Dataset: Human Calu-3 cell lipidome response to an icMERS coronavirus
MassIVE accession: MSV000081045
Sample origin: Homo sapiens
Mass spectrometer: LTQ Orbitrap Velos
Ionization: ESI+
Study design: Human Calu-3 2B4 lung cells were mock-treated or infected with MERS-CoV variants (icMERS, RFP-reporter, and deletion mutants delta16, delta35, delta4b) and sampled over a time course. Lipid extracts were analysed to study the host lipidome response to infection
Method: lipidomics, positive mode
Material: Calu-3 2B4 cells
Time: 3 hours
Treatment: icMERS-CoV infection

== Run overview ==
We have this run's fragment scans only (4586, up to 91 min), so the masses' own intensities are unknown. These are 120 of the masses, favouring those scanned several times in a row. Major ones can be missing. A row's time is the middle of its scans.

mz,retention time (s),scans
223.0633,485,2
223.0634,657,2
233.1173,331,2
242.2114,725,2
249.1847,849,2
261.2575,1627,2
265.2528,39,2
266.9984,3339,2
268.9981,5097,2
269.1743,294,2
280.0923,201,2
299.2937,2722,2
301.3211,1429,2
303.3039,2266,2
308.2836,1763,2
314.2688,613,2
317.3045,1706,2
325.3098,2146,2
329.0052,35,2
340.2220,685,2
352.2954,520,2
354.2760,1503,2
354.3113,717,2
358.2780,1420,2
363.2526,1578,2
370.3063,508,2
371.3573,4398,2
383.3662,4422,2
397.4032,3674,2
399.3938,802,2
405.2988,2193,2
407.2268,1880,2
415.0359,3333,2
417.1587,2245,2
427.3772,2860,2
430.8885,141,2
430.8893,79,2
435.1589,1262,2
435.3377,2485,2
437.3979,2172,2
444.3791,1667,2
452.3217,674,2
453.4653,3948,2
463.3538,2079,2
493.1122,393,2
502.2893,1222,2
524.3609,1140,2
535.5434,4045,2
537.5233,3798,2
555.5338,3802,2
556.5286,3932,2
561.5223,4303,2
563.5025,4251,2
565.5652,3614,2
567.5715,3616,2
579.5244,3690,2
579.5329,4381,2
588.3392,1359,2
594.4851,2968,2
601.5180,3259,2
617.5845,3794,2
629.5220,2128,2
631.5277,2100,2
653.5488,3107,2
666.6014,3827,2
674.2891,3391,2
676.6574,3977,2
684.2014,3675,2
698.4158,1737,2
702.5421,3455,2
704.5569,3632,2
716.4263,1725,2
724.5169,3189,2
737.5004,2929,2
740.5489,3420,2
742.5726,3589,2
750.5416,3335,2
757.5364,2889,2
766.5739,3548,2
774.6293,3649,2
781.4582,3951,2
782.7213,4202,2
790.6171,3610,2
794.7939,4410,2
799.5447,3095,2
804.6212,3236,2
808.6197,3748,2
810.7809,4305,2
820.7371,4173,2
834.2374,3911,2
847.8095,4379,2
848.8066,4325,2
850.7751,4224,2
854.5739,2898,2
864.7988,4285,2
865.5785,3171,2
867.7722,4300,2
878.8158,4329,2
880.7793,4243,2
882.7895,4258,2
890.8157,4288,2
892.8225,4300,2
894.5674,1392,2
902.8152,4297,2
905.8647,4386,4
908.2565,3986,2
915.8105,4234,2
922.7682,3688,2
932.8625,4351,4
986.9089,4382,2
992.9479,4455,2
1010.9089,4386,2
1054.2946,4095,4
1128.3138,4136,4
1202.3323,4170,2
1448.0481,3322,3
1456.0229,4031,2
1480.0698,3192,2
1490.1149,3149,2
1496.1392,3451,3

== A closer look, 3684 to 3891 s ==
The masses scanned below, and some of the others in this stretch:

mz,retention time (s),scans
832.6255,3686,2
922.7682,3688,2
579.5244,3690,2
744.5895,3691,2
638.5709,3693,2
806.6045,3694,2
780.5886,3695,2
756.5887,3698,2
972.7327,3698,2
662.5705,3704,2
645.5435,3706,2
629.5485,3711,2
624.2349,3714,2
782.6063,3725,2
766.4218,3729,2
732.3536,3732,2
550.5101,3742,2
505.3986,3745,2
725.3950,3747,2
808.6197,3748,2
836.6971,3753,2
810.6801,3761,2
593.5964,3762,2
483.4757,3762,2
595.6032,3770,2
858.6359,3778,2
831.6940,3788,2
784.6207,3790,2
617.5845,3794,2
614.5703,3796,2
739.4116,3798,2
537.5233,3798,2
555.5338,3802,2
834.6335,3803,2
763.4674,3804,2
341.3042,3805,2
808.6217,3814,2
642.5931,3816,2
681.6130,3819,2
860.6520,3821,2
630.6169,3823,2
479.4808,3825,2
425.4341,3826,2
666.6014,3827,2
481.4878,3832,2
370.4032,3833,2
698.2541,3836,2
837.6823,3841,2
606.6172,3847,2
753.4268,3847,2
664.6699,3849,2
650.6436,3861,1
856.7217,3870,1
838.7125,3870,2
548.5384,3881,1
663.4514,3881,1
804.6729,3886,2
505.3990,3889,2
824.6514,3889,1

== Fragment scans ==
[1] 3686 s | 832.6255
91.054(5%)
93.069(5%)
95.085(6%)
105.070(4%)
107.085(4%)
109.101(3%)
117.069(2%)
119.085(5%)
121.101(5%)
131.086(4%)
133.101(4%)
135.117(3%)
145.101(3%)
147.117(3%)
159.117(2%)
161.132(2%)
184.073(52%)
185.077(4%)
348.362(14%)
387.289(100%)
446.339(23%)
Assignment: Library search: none. No confident formula. Small ions: 119.085 C9H11+, 95.085 C7H11+, 93.069 C7H9+.

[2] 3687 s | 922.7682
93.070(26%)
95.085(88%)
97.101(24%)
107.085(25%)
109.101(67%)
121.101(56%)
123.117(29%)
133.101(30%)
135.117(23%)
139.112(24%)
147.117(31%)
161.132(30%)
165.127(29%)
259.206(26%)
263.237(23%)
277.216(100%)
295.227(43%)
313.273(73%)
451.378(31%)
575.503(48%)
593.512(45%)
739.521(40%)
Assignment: Ion formula probably C55H104NO9+.
Peaks: 93.070: C7H9+; 95.085: C7H11+; 97.101: C7H13+; 107.085: C8H11+; 109.101: C8H13+; 121.101: C9H13+; 123.117: C9H15+; 133.101: C10H13+; 135.117: C10H15+; 139.112: C9H15O+; 147.117: C11H15+; 161.132: C12H17+; 165.127: C11H17O+; 259.206: C18H27O+; 263.237: C18H31O+; 277.216: C18H29O2+; 295.227: C18H31O3+; 313.273: C19H37O3+; 451.378: C28H51O4+; 575.503: C37H67O4+; 593.512: C37H69O5+

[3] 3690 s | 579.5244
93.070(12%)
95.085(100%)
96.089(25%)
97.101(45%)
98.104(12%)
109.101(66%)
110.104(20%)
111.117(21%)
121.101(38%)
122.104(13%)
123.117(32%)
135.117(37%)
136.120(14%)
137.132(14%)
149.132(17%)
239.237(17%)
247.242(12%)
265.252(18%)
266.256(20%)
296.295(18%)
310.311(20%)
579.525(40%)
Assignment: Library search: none. Formula candidates: C39H67N2O+ 0.10. Small ions: 149.132 C11H17+, 137.132 C10H17+, 135.117 C10H15+, 123.117 C9H15+, 121.101 C9H13+, 111.117 C8H15+, 109.101 C8H13+, 97.101 C7H13+, 95.085 C7H11+, 93.070 C7H9+.

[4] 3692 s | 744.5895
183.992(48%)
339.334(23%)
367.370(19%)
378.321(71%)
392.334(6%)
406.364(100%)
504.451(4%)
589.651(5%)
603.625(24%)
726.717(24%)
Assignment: Ion formula probably C42H83NO7P+. A better scan would help confirm this.

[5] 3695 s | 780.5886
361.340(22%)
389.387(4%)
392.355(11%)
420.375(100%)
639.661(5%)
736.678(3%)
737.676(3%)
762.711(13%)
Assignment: Composition C45H83NO7P+; not identified further. Confidence 0.93. Likely class: Glycerophospholipids. A better scan would help confirm this.

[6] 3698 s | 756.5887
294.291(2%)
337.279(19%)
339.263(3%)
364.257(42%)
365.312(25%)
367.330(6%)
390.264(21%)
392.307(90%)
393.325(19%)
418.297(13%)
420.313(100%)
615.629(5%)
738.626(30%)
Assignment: Ion formula probably C43H83NO7P+. Confidence 0.71.
Peaks: 390.264: C23H36NO4+; 393.325: C24H43NO3+•

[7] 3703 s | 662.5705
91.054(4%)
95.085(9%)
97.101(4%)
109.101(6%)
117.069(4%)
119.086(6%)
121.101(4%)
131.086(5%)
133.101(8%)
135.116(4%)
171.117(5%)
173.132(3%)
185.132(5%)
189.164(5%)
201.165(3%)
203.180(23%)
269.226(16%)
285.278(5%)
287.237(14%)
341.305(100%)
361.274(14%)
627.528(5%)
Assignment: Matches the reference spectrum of DG 18:0_20:4: C41H72O5, ion [M+NH4]+. (diacylglycerol).
Peaks: 91.054: C7H7+; 95.085: C7H11+; 97.101: C7H13+; 109.101: C8H13+; 117.069: C9H9+; 119.086: C9H11+; 121.101: C9H13+; 131.086: C10H11+; 133.101: C10H13+; 135.116: C10H15+; 171.117: C13H15+; 173.132: C13H17+; 185.132: C14H17+; 189.164: C14H21+; 203.180: C15H23+; 269.226: C20H29+; 285.278: C18H37O2+; 287.237: C20H31O+; 341.305: C21H41O3+; 361.274: C23H37O3+

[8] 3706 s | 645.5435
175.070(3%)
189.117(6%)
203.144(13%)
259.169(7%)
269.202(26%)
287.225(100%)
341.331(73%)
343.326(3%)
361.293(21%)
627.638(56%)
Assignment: Comes out with scan 7, and the two masses fit one molecule, C41H72O5, as [M+NH4]+ there and [M+H]+ here. So this ion is probably C41H73O5+.

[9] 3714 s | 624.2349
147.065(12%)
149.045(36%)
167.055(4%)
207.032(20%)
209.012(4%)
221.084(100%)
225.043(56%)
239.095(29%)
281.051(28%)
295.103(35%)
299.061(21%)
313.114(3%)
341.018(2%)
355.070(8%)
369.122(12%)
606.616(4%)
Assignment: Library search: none. No confident formula. Small ions: 149.045 C5H9O5+, 147.065 C6H11O4+.

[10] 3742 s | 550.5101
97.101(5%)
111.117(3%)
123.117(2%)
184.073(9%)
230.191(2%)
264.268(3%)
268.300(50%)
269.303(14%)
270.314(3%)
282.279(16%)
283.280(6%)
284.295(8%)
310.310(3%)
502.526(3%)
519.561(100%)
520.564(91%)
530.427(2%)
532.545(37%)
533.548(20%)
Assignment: Ion formula probably C35H66NO3+. What was isolated is the M+2 isotope of that ion.

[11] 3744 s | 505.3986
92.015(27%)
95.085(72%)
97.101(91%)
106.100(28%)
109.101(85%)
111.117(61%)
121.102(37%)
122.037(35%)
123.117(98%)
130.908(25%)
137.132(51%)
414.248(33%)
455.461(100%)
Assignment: Ion formula probably C30H53N2O4+. A better scan would help confirm this. Confidence 0.80.
Peaks: 95.085: C7H11+; 97.101: C7H13+; 109.101: C8H13+; 111.117: C8H15+; 122.037: C7H6O2+•; 123.117: C9H15+; 137.132: C10H17+

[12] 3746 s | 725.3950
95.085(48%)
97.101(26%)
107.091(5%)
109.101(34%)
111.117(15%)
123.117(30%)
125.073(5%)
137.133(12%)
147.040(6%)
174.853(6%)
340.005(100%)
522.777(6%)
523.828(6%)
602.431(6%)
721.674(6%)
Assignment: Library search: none. No confident formula. Small ions: 137.133 C10H17+, 123.117 C9H15+, 111.117 C8H15+, 109.101 C8H13+, 97.101 C7H13+, 95.085 C7H11+.

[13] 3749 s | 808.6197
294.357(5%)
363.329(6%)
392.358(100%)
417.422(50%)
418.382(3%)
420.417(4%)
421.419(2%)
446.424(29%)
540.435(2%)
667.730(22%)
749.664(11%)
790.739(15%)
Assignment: Composition C47H87NO7P+; not identified further. Confidence 0.96. Likely class: Glycerophospholipids. A better scan would help confirm this.

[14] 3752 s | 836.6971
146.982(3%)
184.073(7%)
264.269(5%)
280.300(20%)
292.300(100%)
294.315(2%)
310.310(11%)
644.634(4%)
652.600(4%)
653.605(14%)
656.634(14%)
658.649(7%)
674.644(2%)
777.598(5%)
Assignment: A weak lead: HexCer 44:3;O2, C50H93NO8, [M+H]+. Confidence 0.65.
Peaks: 264.269: C18H34N+; 280.300: C19H38N+; 292.300: C20H38N+; 310.310: C20H40NO+; 644.634: C43H82NO2+; 653.605: C41H81O5+; 656.634: C44H82NO2+; 658.649: C44H84NO2+

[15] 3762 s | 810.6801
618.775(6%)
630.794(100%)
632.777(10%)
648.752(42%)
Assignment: Composition C48H92NO8+; not identified further. A better scan would help confirm this. Much of the strong signal is not assigned to this ion.

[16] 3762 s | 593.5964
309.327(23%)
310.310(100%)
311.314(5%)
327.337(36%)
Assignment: [M+H]+ of C38H76N2O2; probably CCCCCCCCCCCCCCCCCC(=O)NCCNC(=O)CCCCCCCCCCCCCCCCC or a near isomer. Confidence 0.75. Likely class: Fatty Acyls.
Peaks: 309.327: C20H41N2+; 310.310: C20H40NO+; 327.337: C20H43N2O+

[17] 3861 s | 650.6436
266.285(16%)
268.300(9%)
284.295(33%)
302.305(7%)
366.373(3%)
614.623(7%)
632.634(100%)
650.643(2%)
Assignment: A weak lead: Cer 42:1;O2, C42H83NO3, [M+H]+. Confidence 0.67.
Peaks: 266.285: C18H36N+; 268.300: C18H38N+; 284.295: C18H38NO+; 302.305: C18H40NO2+; 614.623: C42H80NO+ (2 H2O lost); 632.634: C42H82NO2+ (H2O lost); 650.643: C42H84NO3+ precursor

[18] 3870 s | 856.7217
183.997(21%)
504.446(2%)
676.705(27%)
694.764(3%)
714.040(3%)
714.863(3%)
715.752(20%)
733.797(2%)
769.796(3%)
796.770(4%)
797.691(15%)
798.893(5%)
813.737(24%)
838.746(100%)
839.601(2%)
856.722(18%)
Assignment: Ion formula probably C50H98NO9+. A better scan would help confirm this. Much of the strong signal is not assigned to this ion.

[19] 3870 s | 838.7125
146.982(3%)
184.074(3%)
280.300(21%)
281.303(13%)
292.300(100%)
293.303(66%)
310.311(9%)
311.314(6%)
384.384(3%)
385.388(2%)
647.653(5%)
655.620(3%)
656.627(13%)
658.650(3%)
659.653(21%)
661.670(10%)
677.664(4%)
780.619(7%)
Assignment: A weak lead: HexCer 44:2;O2, C50H95NO8, [M+H]+. Confidence 0.58.
Peaks: 280.300: C19H38N+; 292.300: C20H38N+; 310.311: C20H40NO+; 656.627: C48H80+•

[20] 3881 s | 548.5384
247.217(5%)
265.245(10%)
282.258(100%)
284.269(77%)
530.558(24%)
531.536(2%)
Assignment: Composition C36H70NO2+; not identified further. A better scan would help confirm this.

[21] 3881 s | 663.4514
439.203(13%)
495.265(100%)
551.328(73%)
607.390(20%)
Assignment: [M+H]+ of C42H63O4P; probably Tris(2,4-di-tert-butylphenyl)phosphate, CC(C)(C)c1ccc(OP(=O)(Oc2ccc(C(C)(C)C)cc2C(C)(C)C)Oc2ccc(C(C)(C)C)cc2C(C)(C)C)c(C(C)(C)C)c1 or a near isomer. Confidence 0.75. Likely class: Organic phosphoric acids and derivatives.
Candidates for C42H63O4P [M+H]+, with the chance of each: Tris(2,4-di-tert-butylphenyl)phosphate, CC(C)(C)c1ccc(OP(=O)(Oc2ccc(C(C)(C)C)cc2C(C)(C)C)Oc2ccc(C(C)(C)C)cc2C(C)(C)C)c(C(C)(C)C)c1 (0.40); tris(3,5-ditert-butylphenyl) phosphate, CC(C)(C)c1cc(OP(=O)(Oc2cc(C(C)(C)C)cc(C(C)(C)C)c2)Oc2cc(C(C)(C)C)cc(C(C)(C)C)c2)cc(C(C)(C)C)c1 (0.04); not listed (0.56)
Peaks: 439.203: C26H32O4P+; 495.265: C30H40O4P+; 551.328: C34H48O4P+; 607.390: C38H56O4P+ (C4H8 lost)

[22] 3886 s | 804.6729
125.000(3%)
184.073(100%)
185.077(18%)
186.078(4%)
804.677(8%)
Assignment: A weak lead: PC O-38:1, C46H92NO7P, [M+H]+. What was isolated is the M+2 isotope of that ion. Confidence 0.58.

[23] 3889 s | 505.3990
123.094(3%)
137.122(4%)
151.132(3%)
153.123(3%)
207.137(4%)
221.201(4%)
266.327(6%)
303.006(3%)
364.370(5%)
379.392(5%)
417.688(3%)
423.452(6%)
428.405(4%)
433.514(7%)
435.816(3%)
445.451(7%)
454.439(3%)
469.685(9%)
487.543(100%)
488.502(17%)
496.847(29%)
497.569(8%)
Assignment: Ion formula probably C30H53N2O4+. A better scan would help confirm this.

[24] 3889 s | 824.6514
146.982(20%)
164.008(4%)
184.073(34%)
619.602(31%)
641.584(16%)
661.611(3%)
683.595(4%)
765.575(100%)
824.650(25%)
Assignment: Ion formula probably C46H92NNaO7P+. Confidence 0.64. Likely class: Glycerophospholipids.
Peaks: 146.982: C2H5NaO4P+; 765.575: C43H83NaO7P+ (C3H9N lost); 824.650: C46H92NNaO7P+ precursor

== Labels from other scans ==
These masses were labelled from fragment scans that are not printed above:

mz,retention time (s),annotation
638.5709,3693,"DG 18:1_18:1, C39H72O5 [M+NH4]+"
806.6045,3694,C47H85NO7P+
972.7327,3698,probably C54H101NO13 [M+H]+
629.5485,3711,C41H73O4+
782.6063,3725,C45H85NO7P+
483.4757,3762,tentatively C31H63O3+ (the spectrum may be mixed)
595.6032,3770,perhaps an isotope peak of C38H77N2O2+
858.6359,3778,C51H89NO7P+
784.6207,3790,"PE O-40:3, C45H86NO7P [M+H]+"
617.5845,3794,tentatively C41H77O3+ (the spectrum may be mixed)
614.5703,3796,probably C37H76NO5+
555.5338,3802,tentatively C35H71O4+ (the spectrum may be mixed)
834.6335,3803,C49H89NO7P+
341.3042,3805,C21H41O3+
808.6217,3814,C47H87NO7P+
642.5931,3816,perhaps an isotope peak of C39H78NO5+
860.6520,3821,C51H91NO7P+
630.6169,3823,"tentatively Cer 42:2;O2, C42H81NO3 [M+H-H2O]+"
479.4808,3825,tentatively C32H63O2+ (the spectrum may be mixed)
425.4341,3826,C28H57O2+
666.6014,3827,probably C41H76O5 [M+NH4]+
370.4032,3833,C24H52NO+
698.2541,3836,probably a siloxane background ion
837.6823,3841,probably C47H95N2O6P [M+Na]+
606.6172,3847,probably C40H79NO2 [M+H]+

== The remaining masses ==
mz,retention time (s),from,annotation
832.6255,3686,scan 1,unlabelled
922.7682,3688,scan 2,tentatively C55H104NO9+
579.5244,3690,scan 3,unlabelled
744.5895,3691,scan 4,tentatively C42H83NO7P+
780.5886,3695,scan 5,probably C45H83NO7P+
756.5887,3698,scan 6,tentatively C43H83NO7P+
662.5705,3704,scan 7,"putatively DG 18:0_20:4, C41H72O5 [M+NH4]+"
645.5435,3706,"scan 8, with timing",probably [M+H]+ of the molecule that gives 662.5705 (putatively DG 18:0_20:4)
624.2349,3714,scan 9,unlabelled
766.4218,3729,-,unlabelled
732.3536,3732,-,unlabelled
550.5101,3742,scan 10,perhaps an isotope peak of C35H66NO3+
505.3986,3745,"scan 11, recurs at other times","tentatively C30H53N2O4+ (perhaps background, or a peak's tail)"
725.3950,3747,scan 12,unlabelled
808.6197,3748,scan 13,probably C47H87NO7P+
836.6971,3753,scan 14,"tentatively HexCer 44:3;O2, C50H93NO8 [M+H]+"
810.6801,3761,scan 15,probably C48H92NO8+ (the spectrum may be mixed)
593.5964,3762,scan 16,"likely CCCCCCCCCCCCCCCCCC(=O)NCCNC(=O)CCCCCCCCCCCCCCCCC or an isomer, C38H76N2O2 [M+H]+, usually a lab contaminant"
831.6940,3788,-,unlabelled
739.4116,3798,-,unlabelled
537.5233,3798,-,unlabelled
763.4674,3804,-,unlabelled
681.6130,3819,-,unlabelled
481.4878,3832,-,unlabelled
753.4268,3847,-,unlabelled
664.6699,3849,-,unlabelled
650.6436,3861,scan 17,"tentatively Cer 42:1;O2, C42H83NO3 [M+H]+"
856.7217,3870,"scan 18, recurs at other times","tentatively C50H98NO9+ (the spectrum may be mixed) (perhaps background, or a peak's tail)"
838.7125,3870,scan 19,"tentatively HexCer 44:2;O2, C50H95NO8 [M+H]+"
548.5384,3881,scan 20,probably C36H70NO2+
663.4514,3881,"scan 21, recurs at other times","likely Tris(2,4-di-tert-butylphenyl)phosphate or an isomer, C42H63O4P [M+H]+, usually a lab contaminant (perhaps background, or a peak's tail)"
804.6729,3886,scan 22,perhaps an isotope peak of C46H93NO7P+
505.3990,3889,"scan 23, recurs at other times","tentatively C30H53N2O4+ (perhaps background, or a peak's tail)"
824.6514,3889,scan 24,tentatively C46H92NNaO7P+

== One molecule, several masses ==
- At 3704 s, 2 masses probably come from one molecule, putatively DG 18:0_20:4 (C41H72O5): 662.5705 [M+NH4]+ and 645.5435 [M+H]+.